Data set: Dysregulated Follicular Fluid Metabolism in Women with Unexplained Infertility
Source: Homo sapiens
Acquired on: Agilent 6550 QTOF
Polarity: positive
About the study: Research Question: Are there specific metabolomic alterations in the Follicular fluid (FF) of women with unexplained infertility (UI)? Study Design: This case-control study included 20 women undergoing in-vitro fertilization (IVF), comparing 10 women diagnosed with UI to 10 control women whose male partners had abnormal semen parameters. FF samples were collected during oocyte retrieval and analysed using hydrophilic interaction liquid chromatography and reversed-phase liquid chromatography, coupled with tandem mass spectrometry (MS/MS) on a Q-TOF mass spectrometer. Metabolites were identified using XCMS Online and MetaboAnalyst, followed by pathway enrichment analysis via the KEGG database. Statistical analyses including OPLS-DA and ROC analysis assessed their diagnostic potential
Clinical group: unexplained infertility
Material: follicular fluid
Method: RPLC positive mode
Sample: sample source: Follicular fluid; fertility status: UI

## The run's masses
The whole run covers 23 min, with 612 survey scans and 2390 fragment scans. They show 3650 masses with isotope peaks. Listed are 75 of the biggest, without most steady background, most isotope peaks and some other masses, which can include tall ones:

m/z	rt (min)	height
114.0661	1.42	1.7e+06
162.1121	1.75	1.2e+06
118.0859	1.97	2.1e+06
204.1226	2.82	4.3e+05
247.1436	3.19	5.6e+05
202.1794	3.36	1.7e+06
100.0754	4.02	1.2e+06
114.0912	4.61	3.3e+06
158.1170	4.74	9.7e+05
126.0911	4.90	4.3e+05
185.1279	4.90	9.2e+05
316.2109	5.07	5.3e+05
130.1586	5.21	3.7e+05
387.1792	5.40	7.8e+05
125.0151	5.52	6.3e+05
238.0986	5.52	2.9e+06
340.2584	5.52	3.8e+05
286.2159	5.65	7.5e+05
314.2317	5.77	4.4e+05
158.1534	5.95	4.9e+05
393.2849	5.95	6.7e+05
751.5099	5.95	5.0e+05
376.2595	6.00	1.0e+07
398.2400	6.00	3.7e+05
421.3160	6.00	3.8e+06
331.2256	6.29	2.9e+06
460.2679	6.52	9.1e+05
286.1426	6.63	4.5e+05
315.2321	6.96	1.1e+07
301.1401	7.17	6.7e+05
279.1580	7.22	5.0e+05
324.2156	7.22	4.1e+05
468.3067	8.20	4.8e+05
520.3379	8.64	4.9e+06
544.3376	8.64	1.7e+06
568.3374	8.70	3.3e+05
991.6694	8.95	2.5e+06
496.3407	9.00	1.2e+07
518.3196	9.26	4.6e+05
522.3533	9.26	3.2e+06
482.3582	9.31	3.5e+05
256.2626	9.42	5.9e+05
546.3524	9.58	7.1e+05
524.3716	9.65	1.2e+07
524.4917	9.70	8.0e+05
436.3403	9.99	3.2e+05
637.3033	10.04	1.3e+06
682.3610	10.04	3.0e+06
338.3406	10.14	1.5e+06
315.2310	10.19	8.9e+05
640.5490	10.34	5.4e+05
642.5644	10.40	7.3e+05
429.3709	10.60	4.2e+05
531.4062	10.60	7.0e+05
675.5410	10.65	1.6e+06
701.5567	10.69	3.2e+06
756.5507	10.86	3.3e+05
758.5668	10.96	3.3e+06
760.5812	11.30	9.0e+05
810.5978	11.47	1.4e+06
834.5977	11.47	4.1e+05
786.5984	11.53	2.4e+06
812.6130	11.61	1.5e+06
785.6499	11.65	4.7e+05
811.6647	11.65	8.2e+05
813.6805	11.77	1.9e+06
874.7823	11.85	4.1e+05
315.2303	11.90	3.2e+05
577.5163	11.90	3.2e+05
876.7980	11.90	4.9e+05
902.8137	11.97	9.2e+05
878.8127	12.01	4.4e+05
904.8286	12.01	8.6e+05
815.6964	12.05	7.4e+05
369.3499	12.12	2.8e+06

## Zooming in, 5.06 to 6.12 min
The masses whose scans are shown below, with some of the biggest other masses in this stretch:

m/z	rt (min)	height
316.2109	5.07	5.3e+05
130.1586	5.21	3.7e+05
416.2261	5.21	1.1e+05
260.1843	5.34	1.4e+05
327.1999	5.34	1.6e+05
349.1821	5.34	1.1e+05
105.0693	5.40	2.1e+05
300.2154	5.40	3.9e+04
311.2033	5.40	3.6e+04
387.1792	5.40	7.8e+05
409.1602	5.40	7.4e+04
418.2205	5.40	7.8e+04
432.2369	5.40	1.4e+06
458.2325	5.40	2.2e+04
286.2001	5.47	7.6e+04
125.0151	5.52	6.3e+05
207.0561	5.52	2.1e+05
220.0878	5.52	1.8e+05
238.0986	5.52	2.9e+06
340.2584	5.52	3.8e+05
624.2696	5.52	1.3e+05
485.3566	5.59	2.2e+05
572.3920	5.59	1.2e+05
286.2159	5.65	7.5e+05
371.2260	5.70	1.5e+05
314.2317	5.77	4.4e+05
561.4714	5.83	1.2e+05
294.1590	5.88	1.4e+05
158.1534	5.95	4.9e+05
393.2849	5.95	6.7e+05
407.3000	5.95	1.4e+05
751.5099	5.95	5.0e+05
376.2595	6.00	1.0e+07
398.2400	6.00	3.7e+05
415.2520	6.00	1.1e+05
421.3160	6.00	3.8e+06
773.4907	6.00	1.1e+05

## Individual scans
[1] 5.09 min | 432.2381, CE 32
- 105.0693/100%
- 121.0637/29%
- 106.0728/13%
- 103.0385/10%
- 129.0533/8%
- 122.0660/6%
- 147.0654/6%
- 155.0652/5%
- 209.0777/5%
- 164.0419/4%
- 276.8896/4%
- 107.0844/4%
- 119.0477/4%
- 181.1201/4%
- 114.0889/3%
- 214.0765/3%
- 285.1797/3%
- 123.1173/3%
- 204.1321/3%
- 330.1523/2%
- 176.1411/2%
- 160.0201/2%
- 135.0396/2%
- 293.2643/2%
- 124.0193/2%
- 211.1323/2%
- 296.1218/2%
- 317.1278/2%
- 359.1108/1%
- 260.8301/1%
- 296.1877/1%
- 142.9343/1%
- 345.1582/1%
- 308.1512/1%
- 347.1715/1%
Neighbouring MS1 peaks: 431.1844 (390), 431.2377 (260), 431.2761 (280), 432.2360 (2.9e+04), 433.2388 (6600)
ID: Small ions: 105.0693 C8H9+, 103.0385 C4H7O3+. Formula: undetermined. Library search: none.

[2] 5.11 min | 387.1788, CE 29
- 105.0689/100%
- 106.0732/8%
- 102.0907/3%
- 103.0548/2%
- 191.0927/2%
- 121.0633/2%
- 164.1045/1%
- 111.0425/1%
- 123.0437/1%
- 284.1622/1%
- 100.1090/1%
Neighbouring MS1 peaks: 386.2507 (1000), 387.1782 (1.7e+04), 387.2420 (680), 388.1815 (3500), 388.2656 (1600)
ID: [M+H]+ of C22H26O6; best candidate, uncertain: Cc1ccc(C2OC3COC(c4ccc(C)cc4)OC3C(C(O)CO)O2)cc1. This scan alone may not settle the call. Estimated probability 0.51.
Candidates for C22H26O6 [M+H]+, with the chance of each:
- Cc1ccc(C2OC3COC(c4ccc(C)cc4)OC3C(C(O)CO)O2)cc1 (0.51)
- Cc1ccc(C2OCC(C(O)C(O)C3COC(c4ccc(C)cc4)O3)O2)cc1 (0.03)
- something else (0.46)
Assigned peaks:
- m/z 105.0689 C8H9+

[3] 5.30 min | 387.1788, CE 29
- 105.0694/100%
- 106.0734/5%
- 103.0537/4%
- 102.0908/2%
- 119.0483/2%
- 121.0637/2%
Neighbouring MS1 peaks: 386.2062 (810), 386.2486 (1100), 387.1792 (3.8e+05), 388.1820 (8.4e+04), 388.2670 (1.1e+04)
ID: [M+H]+ of C22H26O6; best candidate, uncertain: Cc1ccc(C2OC3COC(c4ccc(C)cc4)OC3C(C(O)CO)O2)cc1. Estimated probability 0.51.
Candidates for C22H26O6 [M+H]+, with the chance of each:
- Cc1ccc(C2OC3COC(c4ccc(C)cc4)OC3C(C(O)CO)O2)cc1 (0.51)
- Cc1ccc(C2OCC(C3OC(c4ccc(C)cc4)OC3C(O)CO)O2)cc1 (0.05)
- Cc1ccc(C2OCC(C(O)C(O)C3COC(c4ccc(C)cc4)O3)O2)cc1 (0.04)
- something else (0.40)
Assigned peaks:
- m/z 105.0694 C8H9+
- m/z 103.0537 C8H7+

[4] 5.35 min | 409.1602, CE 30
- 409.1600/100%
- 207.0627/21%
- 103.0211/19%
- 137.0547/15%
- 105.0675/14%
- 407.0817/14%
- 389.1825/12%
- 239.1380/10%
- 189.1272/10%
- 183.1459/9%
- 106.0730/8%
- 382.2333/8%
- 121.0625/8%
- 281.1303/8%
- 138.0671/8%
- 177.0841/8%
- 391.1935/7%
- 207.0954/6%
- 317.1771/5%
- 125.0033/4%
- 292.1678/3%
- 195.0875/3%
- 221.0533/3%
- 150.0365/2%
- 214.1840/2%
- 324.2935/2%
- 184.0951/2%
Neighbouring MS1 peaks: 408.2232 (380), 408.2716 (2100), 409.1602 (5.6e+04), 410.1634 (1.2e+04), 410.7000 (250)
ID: This mass peaks at the same time as that of scan 2, and together they fit one molecule, C22H26O6, as [M+H]+ there and [M+Na]+ here. So this ion is probably C22H26NaO6+.

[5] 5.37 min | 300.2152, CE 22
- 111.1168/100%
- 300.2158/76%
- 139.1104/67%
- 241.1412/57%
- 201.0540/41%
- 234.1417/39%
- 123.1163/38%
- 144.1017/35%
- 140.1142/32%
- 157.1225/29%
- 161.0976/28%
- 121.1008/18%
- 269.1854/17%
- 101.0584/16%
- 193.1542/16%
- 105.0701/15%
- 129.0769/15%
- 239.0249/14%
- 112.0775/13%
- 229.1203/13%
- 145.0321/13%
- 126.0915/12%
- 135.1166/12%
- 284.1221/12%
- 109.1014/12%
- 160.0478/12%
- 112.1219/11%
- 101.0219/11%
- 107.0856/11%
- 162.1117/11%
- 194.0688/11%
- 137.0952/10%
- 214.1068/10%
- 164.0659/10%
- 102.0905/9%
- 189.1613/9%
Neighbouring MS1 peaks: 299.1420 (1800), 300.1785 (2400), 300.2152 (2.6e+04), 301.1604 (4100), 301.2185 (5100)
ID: Ion formula probably C16H30NO4+. Estimated probability 0.82. Likely class: Fatty Acyls.
Assigned peaks:
- m/z 300.2158 C16H30NO4+ (precursor)
- m/z 241.1412 C13H21O4+
- m/z 214.1068 C10H16NO4+
- m/z 162.1117 C7H16NO3+
- m/z 144.1017 C7H14NO2+
- m/z 139.1104 C9H15O+
- m/z 137.0952 C9H13O+
- m/z 135.1166 C10H15+
- m/z 126.0915 C7H12NO+
- m/z 123.1163 C9H15+
- m/z 121.1008 C9H13+
- m/z 111.1168 C8H15+
- m/z 109.1014 C8H13+
- m/z 107.0856 C8H11+
- m/z 105.0701 C8H9+
- m/z 102.0905 C5H12NO+
- m/z 101.0584 C5H9O2+
- m/z 101.0219 C4H5O3+

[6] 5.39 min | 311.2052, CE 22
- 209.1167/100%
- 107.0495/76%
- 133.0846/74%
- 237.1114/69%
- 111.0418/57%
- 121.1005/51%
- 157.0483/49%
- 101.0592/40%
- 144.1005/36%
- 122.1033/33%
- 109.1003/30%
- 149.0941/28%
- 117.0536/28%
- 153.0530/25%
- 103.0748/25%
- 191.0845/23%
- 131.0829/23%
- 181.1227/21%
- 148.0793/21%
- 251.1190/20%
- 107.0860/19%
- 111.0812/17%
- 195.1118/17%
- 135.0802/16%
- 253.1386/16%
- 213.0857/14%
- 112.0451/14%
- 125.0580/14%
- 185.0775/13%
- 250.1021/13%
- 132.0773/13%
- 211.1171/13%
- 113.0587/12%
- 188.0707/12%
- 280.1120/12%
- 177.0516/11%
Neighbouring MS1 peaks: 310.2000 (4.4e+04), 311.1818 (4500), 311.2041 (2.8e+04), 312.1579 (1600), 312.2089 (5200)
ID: Ion formula probably C14H31O7+. The call may need more than this one scan.

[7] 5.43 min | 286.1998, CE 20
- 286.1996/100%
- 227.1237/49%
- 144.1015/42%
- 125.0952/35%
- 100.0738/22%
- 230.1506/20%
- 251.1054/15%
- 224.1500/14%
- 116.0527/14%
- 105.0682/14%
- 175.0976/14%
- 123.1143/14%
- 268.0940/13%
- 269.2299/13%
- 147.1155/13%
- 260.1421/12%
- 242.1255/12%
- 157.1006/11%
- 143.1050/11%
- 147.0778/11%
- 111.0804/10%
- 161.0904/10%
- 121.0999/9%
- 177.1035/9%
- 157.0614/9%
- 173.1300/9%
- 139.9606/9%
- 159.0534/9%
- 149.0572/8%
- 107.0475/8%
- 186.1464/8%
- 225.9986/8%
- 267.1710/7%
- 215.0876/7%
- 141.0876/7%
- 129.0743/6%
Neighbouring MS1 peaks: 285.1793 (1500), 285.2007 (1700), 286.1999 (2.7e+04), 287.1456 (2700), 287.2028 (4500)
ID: Ion formula probably C15H28NO4+.

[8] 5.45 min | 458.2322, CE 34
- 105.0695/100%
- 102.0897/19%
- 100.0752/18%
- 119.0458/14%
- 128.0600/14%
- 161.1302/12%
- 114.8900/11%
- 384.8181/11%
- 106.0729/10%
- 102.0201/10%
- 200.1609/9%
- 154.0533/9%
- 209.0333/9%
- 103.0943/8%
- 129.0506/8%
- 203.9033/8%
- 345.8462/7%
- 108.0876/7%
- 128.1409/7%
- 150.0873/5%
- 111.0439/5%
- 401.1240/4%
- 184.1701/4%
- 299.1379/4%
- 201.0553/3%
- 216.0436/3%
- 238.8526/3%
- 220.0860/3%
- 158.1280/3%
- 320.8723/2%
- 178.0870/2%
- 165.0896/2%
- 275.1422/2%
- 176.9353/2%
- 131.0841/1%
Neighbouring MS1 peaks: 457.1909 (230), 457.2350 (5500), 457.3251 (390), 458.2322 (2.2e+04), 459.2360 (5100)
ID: Small ions: 111.0439 C6H7O2+, 105.0695 C8H9+, 100.0752 C5H10NO+. Formula: undetermined. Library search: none.

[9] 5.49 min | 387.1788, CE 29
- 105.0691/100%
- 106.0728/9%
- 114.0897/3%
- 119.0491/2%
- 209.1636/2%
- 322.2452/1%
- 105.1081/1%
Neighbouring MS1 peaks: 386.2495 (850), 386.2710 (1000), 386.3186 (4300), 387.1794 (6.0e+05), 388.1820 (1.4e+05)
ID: [M+H]+ of C22H26O6; best candidate, uncertain: Cc1ccc(C2OC3COC(c4ccc(C)cc4)OC3C(C(O)CO)O2)cc1. Estimated probability 0.59.
Candidates for C22H26O6 [M+H]+, with the chance of each:
- Cc1ccc(C2OC3COC(c4ccc(C)cc4)OC3C(C(O)CO)O2)cc1 (0.59)
- something else (0.41)
Assigned peaks:
- m/z 105.0691 C8H9+

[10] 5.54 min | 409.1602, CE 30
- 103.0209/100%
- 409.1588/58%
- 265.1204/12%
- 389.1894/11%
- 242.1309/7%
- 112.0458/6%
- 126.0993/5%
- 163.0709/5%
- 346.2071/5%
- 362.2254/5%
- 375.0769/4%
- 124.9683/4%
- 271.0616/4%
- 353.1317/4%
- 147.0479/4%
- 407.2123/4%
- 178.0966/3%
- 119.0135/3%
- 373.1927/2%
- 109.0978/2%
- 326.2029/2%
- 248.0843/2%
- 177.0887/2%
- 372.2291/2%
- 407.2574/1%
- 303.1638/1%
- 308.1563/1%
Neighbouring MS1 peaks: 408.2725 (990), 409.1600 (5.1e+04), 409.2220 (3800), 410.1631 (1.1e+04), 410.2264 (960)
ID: This mass peaks at the same time as that of scan 2, and together they fit one molecule, C22H26O6, as [M+H]+ there and [M+Na]+ here. That would make the ion C22H26NaO6+.

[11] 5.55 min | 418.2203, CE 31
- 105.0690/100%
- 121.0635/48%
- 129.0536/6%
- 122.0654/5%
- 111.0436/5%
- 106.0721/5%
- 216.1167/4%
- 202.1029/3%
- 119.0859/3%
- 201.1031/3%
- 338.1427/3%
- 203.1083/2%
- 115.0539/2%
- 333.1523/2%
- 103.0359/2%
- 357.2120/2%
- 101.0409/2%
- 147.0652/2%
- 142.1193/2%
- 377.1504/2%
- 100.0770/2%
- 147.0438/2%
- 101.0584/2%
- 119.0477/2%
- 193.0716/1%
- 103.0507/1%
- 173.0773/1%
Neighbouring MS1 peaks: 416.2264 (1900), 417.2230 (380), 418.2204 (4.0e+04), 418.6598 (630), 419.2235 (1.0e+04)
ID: Ion C23H32NO6+, likely [M+NH4]+ of C23H28O6; structure open. Estimated probability 0.72.
Candidates for C23H28O6 [M+NH4]+, with the chance of each:
- Cc1ccc(C2OC(C(O)CO)C3OC(c4ccc(C)cc4)OC(C)C3O2)cc1 (in silico) (0.08)
- Cc1ccc(C2COC3COC(c4ccc(C)cc4)OC3C(C(O)CO)O2)cc1 (0.04)
- Cc1ccc(C2OC3COC(c4ccc(C)c(C)c4)OC3C(C(O)CO)O2)cc1 (0.04)
- something else (0.84)
Assigned peaks:
- m/z 129.0536 C6H9O3+
- m/z 121.0635 C8H9O+
- m/z 111.0436 C6H7O2+
- m/z 105.0690 C8H9+

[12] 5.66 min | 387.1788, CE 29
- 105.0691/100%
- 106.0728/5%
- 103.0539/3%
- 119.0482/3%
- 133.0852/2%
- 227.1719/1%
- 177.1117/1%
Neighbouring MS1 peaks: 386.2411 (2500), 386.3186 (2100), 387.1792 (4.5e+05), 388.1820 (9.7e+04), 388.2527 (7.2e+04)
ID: [M+H]+ of C22H26O6; best candidate, uncertain: Cc1ccc(C2OC3COC(c4ccc(C)cc4)OC3C(C(O)CO)O2)cc1. Estimated probability 0.59.
Candidates for C22H26O6 [M+H]+, with the chance of each:
- Cc1ccc(C2OC3COC(c4ccc(C)cc4)OC3C(C(O)CO)O2)cc1 (0.59)
- something else (0.41)
Assigned peaks:
- m/z 105.0691 C8H9+

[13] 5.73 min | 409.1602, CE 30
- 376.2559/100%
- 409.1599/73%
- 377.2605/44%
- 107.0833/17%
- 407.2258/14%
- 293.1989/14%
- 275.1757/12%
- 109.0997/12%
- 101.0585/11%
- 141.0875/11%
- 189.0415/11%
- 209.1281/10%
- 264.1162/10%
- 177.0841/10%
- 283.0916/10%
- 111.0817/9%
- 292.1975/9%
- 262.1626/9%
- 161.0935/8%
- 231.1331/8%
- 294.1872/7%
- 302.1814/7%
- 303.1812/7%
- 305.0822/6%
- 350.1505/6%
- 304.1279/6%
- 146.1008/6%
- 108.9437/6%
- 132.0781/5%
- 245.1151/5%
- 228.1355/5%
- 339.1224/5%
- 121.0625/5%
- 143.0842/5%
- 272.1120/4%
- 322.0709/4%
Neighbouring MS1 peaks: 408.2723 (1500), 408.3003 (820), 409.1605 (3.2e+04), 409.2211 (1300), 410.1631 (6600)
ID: This mass peaks at the same time as that of scan 2, and the two masses fit one molecule, C22H26O6, as [M+H]+ there and [M+Na]+ here. The ion is then C22H26NaO6+.

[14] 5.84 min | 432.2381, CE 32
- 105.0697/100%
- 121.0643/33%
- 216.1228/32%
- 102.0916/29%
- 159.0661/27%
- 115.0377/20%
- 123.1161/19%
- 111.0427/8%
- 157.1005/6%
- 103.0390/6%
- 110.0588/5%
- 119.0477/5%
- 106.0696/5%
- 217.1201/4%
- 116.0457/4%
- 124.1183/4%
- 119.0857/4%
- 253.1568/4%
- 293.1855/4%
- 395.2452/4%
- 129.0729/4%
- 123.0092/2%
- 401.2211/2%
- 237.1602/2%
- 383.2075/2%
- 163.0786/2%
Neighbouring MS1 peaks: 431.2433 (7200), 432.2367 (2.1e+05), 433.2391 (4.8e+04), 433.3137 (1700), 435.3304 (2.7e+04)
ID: The ion is C24H34NO6+. This scan alone may not settle the call. Estimated probability 0.97.
Assigned peaks:
- m/z 253.1568 C18H21O+
- m/z 217.1201 C14H17O2+
- m/z 216.1228 C10H18NO4+
- m/z 159.0661 C10H9NO+•
- m/z 157.1005 C12H13+
- m/z 123.1161 C9H15+
- m/z 121.0643 C8H9O+
- m/z 119.0857 C9H11+
- m/z 119.0477 C8H7O+
- m/z 115.0377 C5H7O3+
- m/z 111.0427 C6H7O2+
- m/z 105.0697 C8H9+
- m/z 103.0390 C4H7O3+

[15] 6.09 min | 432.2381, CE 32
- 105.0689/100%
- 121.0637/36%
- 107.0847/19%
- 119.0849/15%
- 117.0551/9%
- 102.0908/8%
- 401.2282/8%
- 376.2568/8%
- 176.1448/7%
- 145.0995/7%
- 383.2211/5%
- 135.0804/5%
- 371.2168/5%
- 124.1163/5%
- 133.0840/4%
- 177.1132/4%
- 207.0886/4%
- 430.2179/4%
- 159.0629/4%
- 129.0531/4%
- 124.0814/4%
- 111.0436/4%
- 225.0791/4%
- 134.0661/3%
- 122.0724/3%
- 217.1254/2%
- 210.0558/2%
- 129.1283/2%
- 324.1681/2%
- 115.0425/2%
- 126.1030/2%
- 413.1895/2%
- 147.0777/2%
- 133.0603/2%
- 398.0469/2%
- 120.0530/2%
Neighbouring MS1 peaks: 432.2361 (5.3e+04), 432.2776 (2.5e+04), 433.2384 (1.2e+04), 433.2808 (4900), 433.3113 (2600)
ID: Ion C24H34NO6+, likely [M+NH4]+ of C24H30O6; structure open. This scan alone may not settle the call. Estimated probability 0.91.
Assigned peaks:
- m/z 145.0995 C11H13+
- m/z 135.0804 C9H11O+
- m/z 121.0637 C8H9O+
- m/z 119.0849 C9H11+
- m/z 107.0847 C8H11+
- m/z 105.0689 C8H9+

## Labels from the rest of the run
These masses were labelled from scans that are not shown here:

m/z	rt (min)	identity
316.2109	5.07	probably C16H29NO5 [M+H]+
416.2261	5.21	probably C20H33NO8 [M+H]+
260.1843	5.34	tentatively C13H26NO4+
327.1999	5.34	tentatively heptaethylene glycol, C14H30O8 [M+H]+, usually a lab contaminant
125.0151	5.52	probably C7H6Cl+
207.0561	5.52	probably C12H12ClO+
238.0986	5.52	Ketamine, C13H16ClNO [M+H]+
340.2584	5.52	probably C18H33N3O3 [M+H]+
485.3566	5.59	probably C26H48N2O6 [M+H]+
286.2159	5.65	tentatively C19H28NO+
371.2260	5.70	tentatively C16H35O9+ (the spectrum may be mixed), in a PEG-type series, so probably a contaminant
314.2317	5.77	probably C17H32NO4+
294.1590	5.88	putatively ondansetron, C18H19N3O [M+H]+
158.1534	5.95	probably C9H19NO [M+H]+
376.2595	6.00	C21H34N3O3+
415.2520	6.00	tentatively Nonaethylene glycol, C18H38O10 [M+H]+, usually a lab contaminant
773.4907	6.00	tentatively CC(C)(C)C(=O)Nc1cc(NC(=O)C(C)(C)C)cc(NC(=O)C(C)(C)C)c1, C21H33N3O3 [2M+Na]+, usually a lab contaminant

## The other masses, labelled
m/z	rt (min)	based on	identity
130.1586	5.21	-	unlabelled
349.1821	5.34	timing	probably [M+Na]+ of the molecule that gives 327.1999 (tentatively heptaethylene glycol), usually a lab contaminant
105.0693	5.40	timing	probably an in-source fragment of the molecule that gives 387.1792 (C22H26O6)
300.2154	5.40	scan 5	tentatively C16H30NO4+
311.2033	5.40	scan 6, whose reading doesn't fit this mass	unlabelled
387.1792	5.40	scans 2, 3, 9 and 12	tentatively Cc1ccc(C2OC3COC(c4ccc(C)cc4)OC3C(C(O)CO)O2)cc1, C22H26O6 [M+H]+
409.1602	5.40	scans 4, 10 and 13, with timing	probably [M+Na]+ of the molecule that gives 387.1792 (C22H26O6)
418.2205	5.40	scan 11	probably C23H28O6 [M+NH4]+
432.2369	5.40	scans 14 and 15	probably C24H30O6 [M+NH4]+
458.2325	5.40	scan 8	unlabelled
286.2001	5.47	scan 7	tentatively C15H28NO4+
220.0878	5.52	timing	probably [M+H-H2O]+ of the molecule that gives 238.0986 (Ketamine)
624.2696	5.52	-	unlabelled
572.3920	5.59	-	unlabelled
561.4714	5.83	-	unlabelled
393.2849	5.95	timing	probably [M+NH4]+ of the molecule that gives 773.4907 (C21H33N3O3), usually a lab contaminant
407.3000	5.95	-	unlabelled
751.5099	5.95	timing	probably [2M+H]+ of the molecule that gives 773.4907 (C21H33N3O3), usually a lab contaminant
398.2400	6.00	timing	probably [M+Na]+ of the molecule that gives 773.4907 (C21H33N3O3), usually a lab contaminant
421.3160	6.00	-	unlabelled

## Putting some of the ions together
- At 5.34 min, 2 masses probably come from one molecule, tentatively heptaethylene glycol (C14H30O8), usually a lab contaminant: 327.1999 [M+H]+ and 349.1821 [M+Na]+.
- At 5.40 min, 3 masses probably come from one molecule, tentatively Cc1ccc(C2OC3COC(c4ccc(C)cc4)OC3C(C(O)CO)O2)cc1 (C22H26O6): 387.1792 [M+H]+, 409.1602 [M+Na]+ and 105.0693 fragment.
- At 5.52 min, 2 masses probably come from one molecule, Ketamine (C13H16ClNO): 238.0986 [M+H]+ and 220.0878 [M+H-H2O]+.
- At 6.00 min, 4 masses probably come from one molecule, tentatively CC(C)(C)C(=O)Nc1cc(NC(=O)C(C)(C)C)cc(NC(=O)C(C)(C)C)c1 (C21H33N3O3), usually a lab contaminant: 773.4907 [2M+Na]+, 398.2400 [M+Na]+, 393.2849 [M+NH4]+ and 751.5099 [2M+H]+.